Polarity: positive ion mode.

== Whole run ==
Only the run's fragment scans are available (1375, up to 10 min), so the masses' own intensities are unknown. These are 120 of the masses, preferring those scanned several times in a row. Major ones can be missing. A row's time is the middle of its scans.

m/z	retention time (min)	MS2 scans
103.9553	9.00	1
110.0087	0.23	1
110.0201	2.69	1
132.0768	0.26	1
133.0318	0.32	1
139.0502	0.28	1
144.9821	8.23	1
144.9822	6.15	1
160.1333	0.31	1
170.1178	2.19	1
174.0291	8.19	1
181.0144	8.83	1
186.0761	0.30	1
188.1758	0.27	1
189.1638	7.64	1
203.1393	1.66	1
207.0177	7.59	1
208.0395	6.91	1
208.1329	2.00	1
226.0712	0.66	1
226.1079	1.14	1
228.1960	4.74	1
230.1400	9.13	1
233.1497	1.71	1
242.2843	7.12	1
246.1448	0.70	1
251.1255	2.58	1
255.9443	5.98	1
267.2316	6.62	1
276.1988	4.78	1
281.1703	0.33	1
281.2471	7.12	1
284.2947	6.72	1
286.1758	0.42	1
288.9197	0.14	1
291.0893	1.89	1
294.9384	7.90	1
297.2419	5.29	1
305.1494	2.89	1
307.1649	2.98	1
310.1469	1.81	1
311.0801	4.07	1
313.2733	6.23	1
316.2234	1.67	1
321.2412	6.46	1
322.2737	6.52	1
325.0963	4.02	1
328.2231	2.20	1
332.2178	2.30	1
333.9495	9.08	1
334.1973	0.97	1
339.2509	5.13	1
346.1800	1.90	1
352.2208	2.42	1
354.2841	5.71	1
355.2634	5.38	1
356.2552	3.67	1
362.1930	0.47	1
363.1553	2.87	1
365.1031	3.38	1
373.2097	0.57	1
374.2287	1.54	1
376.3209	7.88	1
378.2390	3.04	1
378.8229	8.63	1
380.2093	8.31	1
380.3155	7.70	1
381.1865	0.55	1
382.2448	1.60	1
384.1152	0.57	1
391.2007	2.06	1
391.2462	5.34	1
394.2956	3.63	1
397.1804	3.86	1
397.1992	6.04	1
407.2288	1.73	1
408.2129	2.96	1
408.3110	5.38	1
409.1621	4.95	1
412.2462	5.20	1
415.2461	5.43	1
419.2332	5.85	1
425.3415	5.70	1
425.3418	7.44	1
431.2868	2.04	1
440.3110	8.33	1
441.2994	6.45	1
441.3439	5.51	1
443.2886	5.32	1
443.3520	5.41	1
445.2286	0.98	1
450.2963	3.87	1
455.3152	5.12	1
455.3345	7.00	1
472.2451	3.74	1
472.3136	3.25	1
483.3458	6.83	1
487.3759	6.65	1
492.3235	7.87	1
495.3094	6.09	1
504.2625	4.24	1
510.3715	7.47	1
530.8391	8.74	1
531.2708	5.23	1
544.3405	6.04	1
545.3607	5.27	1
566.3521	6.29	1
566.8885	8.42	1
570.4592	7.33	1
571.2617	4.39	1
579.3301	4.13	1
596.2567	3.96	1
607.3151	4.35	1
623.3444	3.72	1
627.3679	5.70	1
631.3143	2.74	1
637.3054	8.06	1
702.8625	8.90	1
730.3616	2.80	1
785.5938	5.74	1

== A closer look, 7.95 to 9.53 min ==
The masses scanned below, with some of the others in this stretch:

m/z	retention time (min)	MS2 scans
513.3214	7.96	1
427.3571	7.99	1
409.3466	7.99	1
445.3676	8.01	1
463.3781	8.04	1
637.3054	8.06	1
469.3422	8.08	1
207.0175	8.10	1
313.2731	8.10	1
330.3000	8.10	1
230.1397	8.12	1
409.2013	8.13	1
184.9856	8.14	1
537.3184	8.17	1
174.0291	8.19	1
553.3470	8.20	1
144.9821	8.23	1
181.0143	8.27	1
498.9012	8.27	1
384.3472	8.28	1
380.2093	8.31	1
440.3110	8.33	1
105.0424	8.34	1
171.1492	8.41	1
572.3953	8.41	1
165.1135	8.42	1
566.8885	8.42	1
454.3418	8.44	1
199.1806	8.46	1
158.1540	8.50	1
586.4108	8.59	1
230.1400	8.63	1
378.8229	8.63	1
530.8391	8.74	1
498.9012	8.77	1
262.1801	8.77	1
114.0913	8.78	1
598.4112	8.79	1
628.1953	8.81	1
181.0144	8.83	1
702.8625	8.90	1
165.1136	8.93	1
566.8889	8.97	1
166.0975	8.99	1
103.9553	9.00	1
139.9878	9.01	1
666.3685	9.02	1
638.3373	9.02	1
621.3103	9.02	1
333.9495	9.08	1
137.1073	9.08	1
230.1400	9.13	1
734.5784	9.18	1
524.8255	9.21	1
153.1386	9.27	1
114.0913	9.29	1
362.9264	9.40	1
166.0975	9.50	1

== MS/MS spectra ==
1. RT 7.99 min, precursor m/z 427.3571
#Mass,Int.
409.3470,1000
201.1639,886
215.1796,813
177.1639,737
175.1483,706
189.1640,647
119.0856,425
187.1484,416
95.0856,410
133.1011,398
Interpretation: Ion formula C29H47O2+; adduct and structure open.
Annotated peaks:
- 95.0856 C7H11+
- 119.0856 C9H11+
- 133.1011 C10H13+
- 175.1483 C13H19+
- 177.1639 C13H21+
- 187.1484 C14H19+
- 189.1640 C14H21+
- 201.1639 C15H21+
- 215.1796 C16H23+
- 409.3470 C29H45O+ loss of H2O

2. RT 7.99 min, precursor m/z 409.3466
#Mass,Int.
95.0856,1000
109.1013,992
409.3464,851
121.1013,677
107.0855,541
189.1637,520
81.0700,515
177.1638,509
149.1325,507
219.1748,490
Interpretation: Ion formula C29H45O+; adduct and structure open.
Annotated peaks:
- 81.0700 C6H9+
- 95.0856 C7H11+
- 107.0855 C8H11+
- 109.1013 C8H13+
- 121.1013 C9H13+
- 149.1325 C11H17+
- 177.1638 C13H21+
- 189.1637 C14H21+
- 219.1748 C15H23O+ loss of C14H22
- 409.3464 precursor

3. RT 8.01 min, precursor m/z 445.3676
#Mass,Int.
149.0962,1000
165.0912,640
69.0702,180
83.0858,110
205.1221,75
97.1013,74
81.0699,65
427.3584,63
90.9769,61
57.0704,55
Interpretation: Ion formula C29H49O3+; adduct and structure open. Likely class: Prenol lipids.
Annotated peaks:
- 57.0704 C4H9+
- 69.0702 C5H9+
- 81.0699 C6H9+
- 83.0858 C6H11+
- 97.1013 C7H13+
- 149.0962 C10H13O+
- 165.0912 C10H13O2+
- 205.1221 C13H17O2+
- 427.3584 C29H47O2+ loss of H2O

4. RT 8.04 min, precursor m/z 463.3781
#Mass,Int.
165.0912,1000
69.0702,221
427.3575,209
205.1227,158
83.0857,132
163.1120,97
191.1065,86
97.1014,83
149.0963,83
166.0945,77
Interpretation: Tentatively Cc1c(C)c2c(c(C)c1O)CCC(C)(CCCC(C)CCCC(C)(O)CCCC(C)(C)O)O2 or a related isomer (C29H50O4, [M+H]+). Likely class: Prenol lipids.
Annotated peaks:
- 69.0702 C5H9+
- 83.0857 C6H11+
- 97.1014 C7H13+
- 149.0963 C10H13O+
- 163.1120 C11H15O+
- 165.0912 C10H13O2+
- 191.1065 C12H15O2+
- 205.1227 C13H17O2+
- 427.3575 C29H47O2+ loss of 2 H2O
Structure candidates for C29H50O4 [M+H]+, most likely first:
- Cc1c(C)c2c(c(C)c1O)CCC(C)(CCCC(C)CCCC(C)(O)CCCC(C)(C)O)O2 (15%)
- Cc1c(C)c2c(c(C)c1O)CCC(C)(CCCC(C)CC(O)CC(C)CCCC(C)(C)O)O2 (5%)
- not listed (80%)

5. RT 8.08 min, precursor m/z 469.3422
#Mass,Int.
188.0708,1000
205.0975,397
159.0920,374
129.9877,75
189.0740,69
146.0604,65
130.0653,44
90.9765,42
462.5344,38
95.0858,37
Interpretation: Ion C29H45N2O3+, likely [M+H]+ of C29H44N2O3; structure open. Likely class: Carboxylic acids and derivatives.
Annotated peaks:
- 130.0653 C9H8N+
- 146.0604 C9H8NO+
- 159.0920 C10H11N2+
- 188.0708 C11H10NO2+
- 205.0975 C11H13N2O2+

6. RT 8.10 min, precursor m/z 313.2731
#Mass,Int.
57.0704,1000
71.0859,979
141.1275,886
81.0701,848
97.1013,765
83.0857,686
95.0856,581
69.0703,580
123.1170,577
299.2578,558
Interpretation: Ion formula C19H37O3+; adduct and structure open. Likely class: Fatty Acyls.
Annotated peaks:
- 57.0704 C4H9+
- 69.0703 C5H9+
- 71.0859 C5H11+
- 81.0701 C6H9+
- 83.0857 C6H11+
- 95.0856 C7H11+
- 97.1013 C7H13+
- 123.1170 C9H15+ loss of C10H22O3
- 141.1275 C9H17O+ loss of C10H20O2
- 299.2578 C18H35O3+ loss of CH2

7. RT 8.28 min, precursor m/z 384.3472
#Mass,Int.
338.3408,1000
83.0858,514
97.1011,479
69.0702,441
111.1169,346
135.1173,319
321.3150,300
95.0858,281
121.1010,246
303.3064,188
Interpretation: Ion C23H46NO3+, likely [M+H]+ of C23H45NO3; structure open.
Annotated peaks:
- 69.0702 C5H9+
- 83.0858 C6H11+
- 95.0858 C7H11+
- 97.1011 C7H13+
- 111.1169 C8H15+
- 121.1010 C9H13+
- 135.1173 C10H15+
- 303.3064 C22H39+
- 321.3150 C22H41O+ loss of CH5NO2
- 338.3408 C22H44NO+ loss of CH2O2

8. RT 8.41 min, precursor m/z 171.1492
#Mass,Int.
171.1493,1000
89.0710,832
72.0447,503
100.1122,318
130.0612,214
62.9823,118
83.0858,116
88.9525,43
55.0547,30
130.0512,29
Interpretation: Ion C9H19N2O+, likely [M+H]+ of C9H18N2O; structure open.
Annotated peaks:
- 72.0447 C3H6NO+ loss of C6H13N
- 83.0858 C6H11+ loss of C3H8N2O
- 89.0710 C3H9N2O+ loss of C6H10
- 100.1122 C6H14N+ loss of C3H5NO
- 171.1493 precursor

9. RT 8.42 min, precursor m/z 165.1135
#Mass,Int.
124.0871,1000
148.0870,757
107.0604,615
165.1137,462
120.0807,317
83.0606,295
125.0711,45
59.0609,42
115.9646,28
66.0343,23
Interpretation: Ion formula C8H13N4+; adduct and structure open.
Annotated peaks:
- 59.0609 C2H7N2+ loss of C6H6N2
- 83.0606 C4H7N2+ loss of C4H6N2
- 107.0604 C6H7N2+ loss of C2H6N2
- 124.0871 C6H10N3+ loss of C2H3N
- 148.0870 C8H10N3+ loss of NH3
- 165.1137 precursor

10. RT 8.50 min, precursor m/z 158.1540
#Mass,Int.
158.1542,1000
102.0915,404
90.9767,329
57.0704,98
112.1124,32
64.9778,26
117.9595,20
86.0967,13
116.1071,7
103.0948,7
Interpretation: Ion C9H20NO+, likely [M+H]+ of C9H19NO; structure open.
Annotated peaks:
- 57.0704 C4H9+ loss of C5H11NO
- 102.0915 C5H12NO+ loss of C4H8
- 112.1124 C7H14N+ loss of C2H6O
- 158.1542 precursor

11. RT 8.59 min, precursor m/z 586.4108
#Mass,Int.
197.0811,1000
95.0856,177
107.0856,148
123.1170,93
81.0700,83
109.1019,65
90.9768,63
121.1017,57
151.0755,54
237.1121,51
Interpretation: Tentative composition C35H56NO6+.
Annotated peaks:
- 81.0700 C6H9+
- 95.0856 C7H11+
- 107.0856 C8H11+
- 109.1019 C8H13+
- 121.1017 C9H13+
- 123.1170 C9H15+
- 151.0755 C9H11O2+
- 197.0811 C10H13O4+
- 237.1121 C13H17O4+
Structure candidates for C35H52O6 [M+NH4]+, most likely first:
- Camaric acid, CC=C(C)C(=O)OC1CC(C)(C)CC2C3=CCC4C56CCC(O)(OC5)C(C)(C)C6CCC4(C)C3(C)CCC12C(=O)O (13%)
- Icterogenin, CC=C(C)C(=O)OC1CC(C)(C)CC2C3=CCC4C5(C)CCC(=O)C(C)(CO)C5CCC4(C)C3(C)CCC12C(=O)O (6%)
- not listed (81%)

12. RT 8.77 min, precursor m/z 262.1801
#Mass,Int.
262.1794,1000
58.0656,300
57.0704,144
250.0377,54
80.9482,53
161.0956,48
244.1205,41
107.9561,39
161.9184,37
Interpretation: Ion formula C16H24NO2+; adduct and structure open.
Annotated peaks:
- 57.0704 C4H9+
- 58.0656 C3H8N+
- 161.0956 C11H13O+ loss of C5H11NO
- 262.1794 precursor

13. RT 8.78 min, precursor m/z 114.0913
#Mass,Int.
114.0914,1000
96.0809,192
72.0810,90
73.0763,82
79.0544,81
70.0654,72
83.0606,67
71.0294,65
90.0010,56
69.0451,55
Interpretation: Ion formula C6H12NO+; adduct and structure open.
Annotated peaks:
- 70.0654 C4H8N+ loss of C2H4O
- 72.0810 C4H10N+ loss of C2H2O
- 79.0544 C6H7+ loss of H2O + NH3
- 96.0809 C6H10N+ loss of H2O
- 114.0914 precursor

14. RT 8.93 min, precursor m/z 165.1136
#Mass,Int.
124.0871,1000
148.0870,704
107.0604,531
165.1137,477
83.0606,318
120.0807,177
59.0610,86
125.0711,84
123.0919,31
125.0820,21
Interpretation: Ion formula C8H13N4+; adduct and structure open.
Annotated peaks:
- 59.0610 C2H7N2+ loss of C6H6N2
- 83.0606 C4H7N2+ loss of C4H6N2
- 107.0604 C6H7N2+ loss of C2H6N2
- 124.0871 C6H10N3+ loss of C2H3N
- 148.0870 C8H10N3+ loss of NH3
- 165.1137 precursor

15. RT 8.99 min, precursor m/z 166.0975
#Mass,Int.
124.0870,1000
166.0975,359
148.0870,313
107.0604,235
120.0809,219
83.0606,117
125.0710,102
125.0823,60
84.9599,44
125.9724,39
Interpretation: Ion C8H12N3O+, likely [M+H]+ of C8H11N3O; structure open.
Annotated peaks:
- 83.0606 C4H7N2+ loss of C4H5NO
- 107.0604 C6H7N2+ loss of C2H5NO
- 124.0870 C6H10N3+ loss of C2H2O
- 125.0710 C6H9N2O+ loss of C2H3N
- 148.0870 C8H10N3+ loss of H2O
- 166.0975 precursor

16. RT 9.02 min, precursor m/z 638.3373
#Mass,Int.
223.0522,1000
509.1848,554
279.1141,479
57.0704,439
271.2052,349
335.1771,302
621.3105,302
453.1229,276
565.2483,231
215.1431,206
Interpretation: [M+NH4]+ of C33H50O7P2; best candidate, uncertain: CC(C)(C)c1ccc(OP2OCC3(CO2)COP(=O)(Oc2ccc(C(C)(C)C)cc2C(C)(C)C)OC3)c(C(C)(C)C)c1.
Annotated peaks:
- 57.0704 C4H9+
- 215.1431 C15H19O+
- 223.0522 C11H12O3P+
- 271.2052 C19H27O+
- 279.1141 C15H20O3P+
- 335.1771 C19H28O3P+
- 453.1229 C21H27O7P2+ loss of C12H27N
- 509.1848 C25H35O7P2+ loss of C8H19N
- 565.2483 C29H43O7P2+ loss of C4H11N
- 621.3105 C33H51O7P2+ loss of NH3
Structure candidates for C33H50O7P2 [M+NH4]+, most likely first:
- CC(C)(C)c1ccc(OP2OCC3(CO2)COP(=O)(Oc2ccc(C(C)(C)C)cc2C(C)(C)C)OC3)c(C(C)(C)C)c1 (55%)
- not listed (45%)

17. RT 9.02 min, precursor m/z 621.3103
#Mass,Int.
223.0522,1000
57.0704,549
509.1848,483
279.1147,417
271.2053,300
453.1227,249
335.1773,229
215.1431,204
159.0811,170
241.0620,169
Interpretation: Appears at about the same time as scan 16, and together they fit one molecule, C33H50O7P2, as [M+NH4]+ there and [M+H]+ here. The ion is then C33H51O7P2+.
Annotated peaks:
- 57.0704 C4H9+
- 159.0811 C11H11O+
- 215.1431 C15H19O+
- 223.0522 C11H12O3P+
- 241.0620 C11H14O4P+
- 271.2053 C19H27O+
- 279.1147 C15H20O3P+
- 335.1773 C19H28O3P+
- 453.1227 C21H27O7P2+ loss of C12H24
- 509.1848 C25H35O7P2+ loss of C8H16

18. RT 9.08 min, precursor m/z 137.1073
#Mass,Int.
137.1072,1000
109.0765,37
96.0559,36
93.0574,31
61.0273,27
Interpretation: Ion C8H13N2+, likely [M+H]+ of C8H12N2; structure open.
Annotated peaks:
- 93.0574 C6H7N+•
- 109.0765 C6H9N2+ loss of C2H4
- 137.1072 precursor
Structure candidates, most likely first:
- 2-ethyl-3,5-dimethylpyrazine, CCc1ncc(C)nc1C as [M+H]+ (37%)
- 1-ethyl-N-methylpyridin-1-ium-3-amine, CC[n+]1cccc(NC)c1 as [M]+ (4%)
- 3-ethyl-6,7-dihydro-5H-pyrrolo[1,2-c]imidazole, CCc1ncc2n1CCC2 as [M+H]+ (3%)
- not listed (56%)

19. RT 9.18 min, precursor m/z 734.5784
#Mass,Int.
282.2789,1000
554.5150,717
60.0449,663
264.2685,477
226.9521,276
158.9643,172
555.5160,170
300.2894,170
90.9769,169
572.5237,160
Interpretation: Ion C40H80NO10+, likely [M+H]+ of C40H79NO10; structure open.
Annotated peaks:
- 60.0449 C2H6NO+
- 264.2685 C18H34N+
- 282.2789 C18H36NO+
- 300.2894 C18H38NO2+
- 554.5150 C34H68NO4+ loss of C6H12O6
- 572.5237 C34H70NO5+ loss of C6H10O5

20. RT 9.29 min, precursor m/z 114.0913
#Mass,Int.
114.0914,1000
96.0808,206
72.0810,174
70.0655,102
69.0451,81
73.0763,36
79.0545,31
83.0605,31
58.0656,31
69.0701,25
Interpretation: Ion formula C6H12NO+; adduct and structure open.
Annotated peaks:
- 58.0656 C3H8N+ loss of C3H4O
- 69.0701 C5H9+ loss of CH3NO
- 70.0655 C4H8N+ loss of C2H4O
- 72.0810 C4H10N+ loss of C2H2O
- 79.0545 C6H7+ loss of H2O + NH3
- 96.0808 C6H10N+ loss of H2O
- 114.0914 precursor

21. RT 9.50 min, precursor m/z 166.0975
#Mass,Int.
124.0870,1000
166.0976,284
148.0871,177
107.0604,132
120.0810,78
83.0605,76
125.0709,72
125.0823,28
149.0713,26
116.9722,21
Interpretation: Ion C8H12N3O+, likely [M+H]+ of C8H11N3O; structure open.
Annotated peaks:
- 83.0605 C4H7N2+ loss of C4H5NO
- 107.0604 C6H7N2+ loss of C2H5NO
- 124.0870 C6H10N3+ loss of C2H2O
- 125.0709 C6H9N2O+ loss of C2H3N
- 148.0871 C8H10N3+ loss of H2O
- 166.0976 precursor

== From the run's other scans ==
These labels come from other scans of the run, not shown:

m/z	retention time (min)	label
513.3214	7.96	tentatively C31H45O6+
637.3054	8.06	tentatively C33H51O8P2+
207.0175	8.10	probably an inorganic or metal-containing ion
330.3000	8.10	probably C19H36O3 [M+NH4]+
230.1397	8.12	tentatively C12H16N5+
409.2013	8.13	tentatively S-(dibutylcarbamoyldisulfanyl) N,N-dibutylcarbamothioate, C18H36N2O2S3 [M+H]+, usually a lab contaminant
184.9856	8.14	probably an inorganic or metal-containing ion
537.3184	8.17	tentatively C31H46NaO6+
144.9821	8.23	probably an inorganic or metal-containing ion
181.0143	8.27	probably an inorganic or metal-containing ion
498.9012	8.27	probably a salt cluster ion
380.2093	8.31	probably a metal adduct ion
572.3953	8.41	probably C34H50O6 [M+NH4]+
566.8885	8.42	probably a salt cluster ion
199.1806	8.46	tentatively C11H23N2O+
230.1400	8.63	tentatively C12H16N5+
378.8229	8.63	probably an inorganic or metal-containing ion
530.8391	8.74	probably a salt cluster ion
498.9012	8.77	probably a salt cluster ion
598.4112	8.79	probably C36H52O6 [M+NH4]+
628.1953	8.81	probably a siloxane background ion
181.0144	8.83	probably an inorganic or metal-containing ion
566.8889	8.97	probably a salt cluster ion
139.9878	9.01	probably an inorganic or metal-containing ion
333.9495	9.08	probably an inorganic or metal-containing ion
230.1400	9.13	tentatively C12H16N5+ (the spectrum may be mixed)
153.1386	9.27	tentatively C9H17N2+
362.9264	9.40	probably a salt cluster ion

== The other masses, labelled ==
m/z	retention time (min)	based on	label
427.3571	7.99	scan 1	C29H47O2+
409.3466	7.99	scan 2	C29H45O+
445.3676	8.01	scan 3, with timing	probably [M+H-H2O]+ of the molecule that gives 463.3781 (C29H50O4)
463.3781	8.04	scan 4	tentatively Cc1c(C)c2c(c(C)c1O)CCC(C)(CCCC(C)CCCC(C)(O)CCCC(C)(C)O)O2 or an isomer, C29H50O4 [M+H]+
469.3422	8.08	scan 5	probably C29H44N2O3 [M+H]+
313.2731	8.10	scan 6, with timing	probably [M+H]+ of the molecule that gives 330.3000 (C19H36O3)
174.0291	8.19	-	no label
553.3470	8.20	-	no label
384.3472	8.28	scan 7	probably C23H45NO3 [M+H]+
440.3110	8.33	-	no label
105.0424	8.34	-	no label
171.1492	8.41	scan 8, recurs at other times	probably C9H18N2O [M+H]+ (perhaps background, or a peak's tail)
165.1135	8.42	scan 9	C8H13N4+
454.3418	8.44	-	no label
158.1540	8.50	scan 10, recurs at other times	probably C9H19NO [M+H]+ (perhaps background, or a peak's tail)
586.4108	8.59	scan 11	tentatively C35H56NO6+
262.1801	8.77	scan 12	C16H24NO2+
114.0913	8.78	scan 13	C6H12NO+
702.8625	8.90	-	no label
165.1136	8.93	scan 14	C8H13N4+
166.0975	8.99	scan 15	probably C8H11N3O [M+H]+
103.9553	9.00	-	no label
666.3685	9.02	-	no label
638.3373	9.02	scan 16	tentatively CC(C)(C)c1ccc(OP2OCC3(CO2)COP(=O)(Oc2ccc(C(C)(C)C)cc2C(C)(C)C)OC3)c(C(C)(C)C)c1, C33H50O7P2 [M+NH4]+, usually a lab contaminant
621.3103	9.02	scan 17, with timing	probably [M+H]+ of the molecule that gives 638.3373 (C33H50O7P2), usually a lab contaminant
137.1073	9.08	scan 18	probably C8H12N2 [M+H]+
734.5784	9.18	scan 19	probably C40H79NO10 [M+H]+
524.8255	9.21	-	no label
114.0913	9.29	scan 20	C6H12NO+
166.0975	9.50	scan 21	probably C8H11N3O [M+H]+

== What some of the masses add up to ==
- At 8.04 min, 2 masses probably come from one molecule, tentatively Cc1c(C)c2c(c(C)c1O)CCC(C)(CCCC(C)CCCC(C)(O)CCCC(C)(C)O)O2 or an isomer (C29H50O4): 463.3781 [M+H]+ and 445.3676 [M+H-H2O]+.
- At 8.10 min, 2 masses probably come from one molecule, C19H36O3: 330.3000 [M+NH4]+ and 313.2731 [M+H]+.
- At 9.02 min, 2 masses probably come from one molecule, tentatively CC(C)(C)c1ccc(OP2OCC3(CO2)COP(=O)(Oc2ccc(C(C)(C)C)cc2C(C)(C)C)OC3)c(C(C)(C)C)c1 (C33H50O7P2), usually a lab contaminant: 638.3373 [M+NH4]+ and 621.3103 [M+H]+.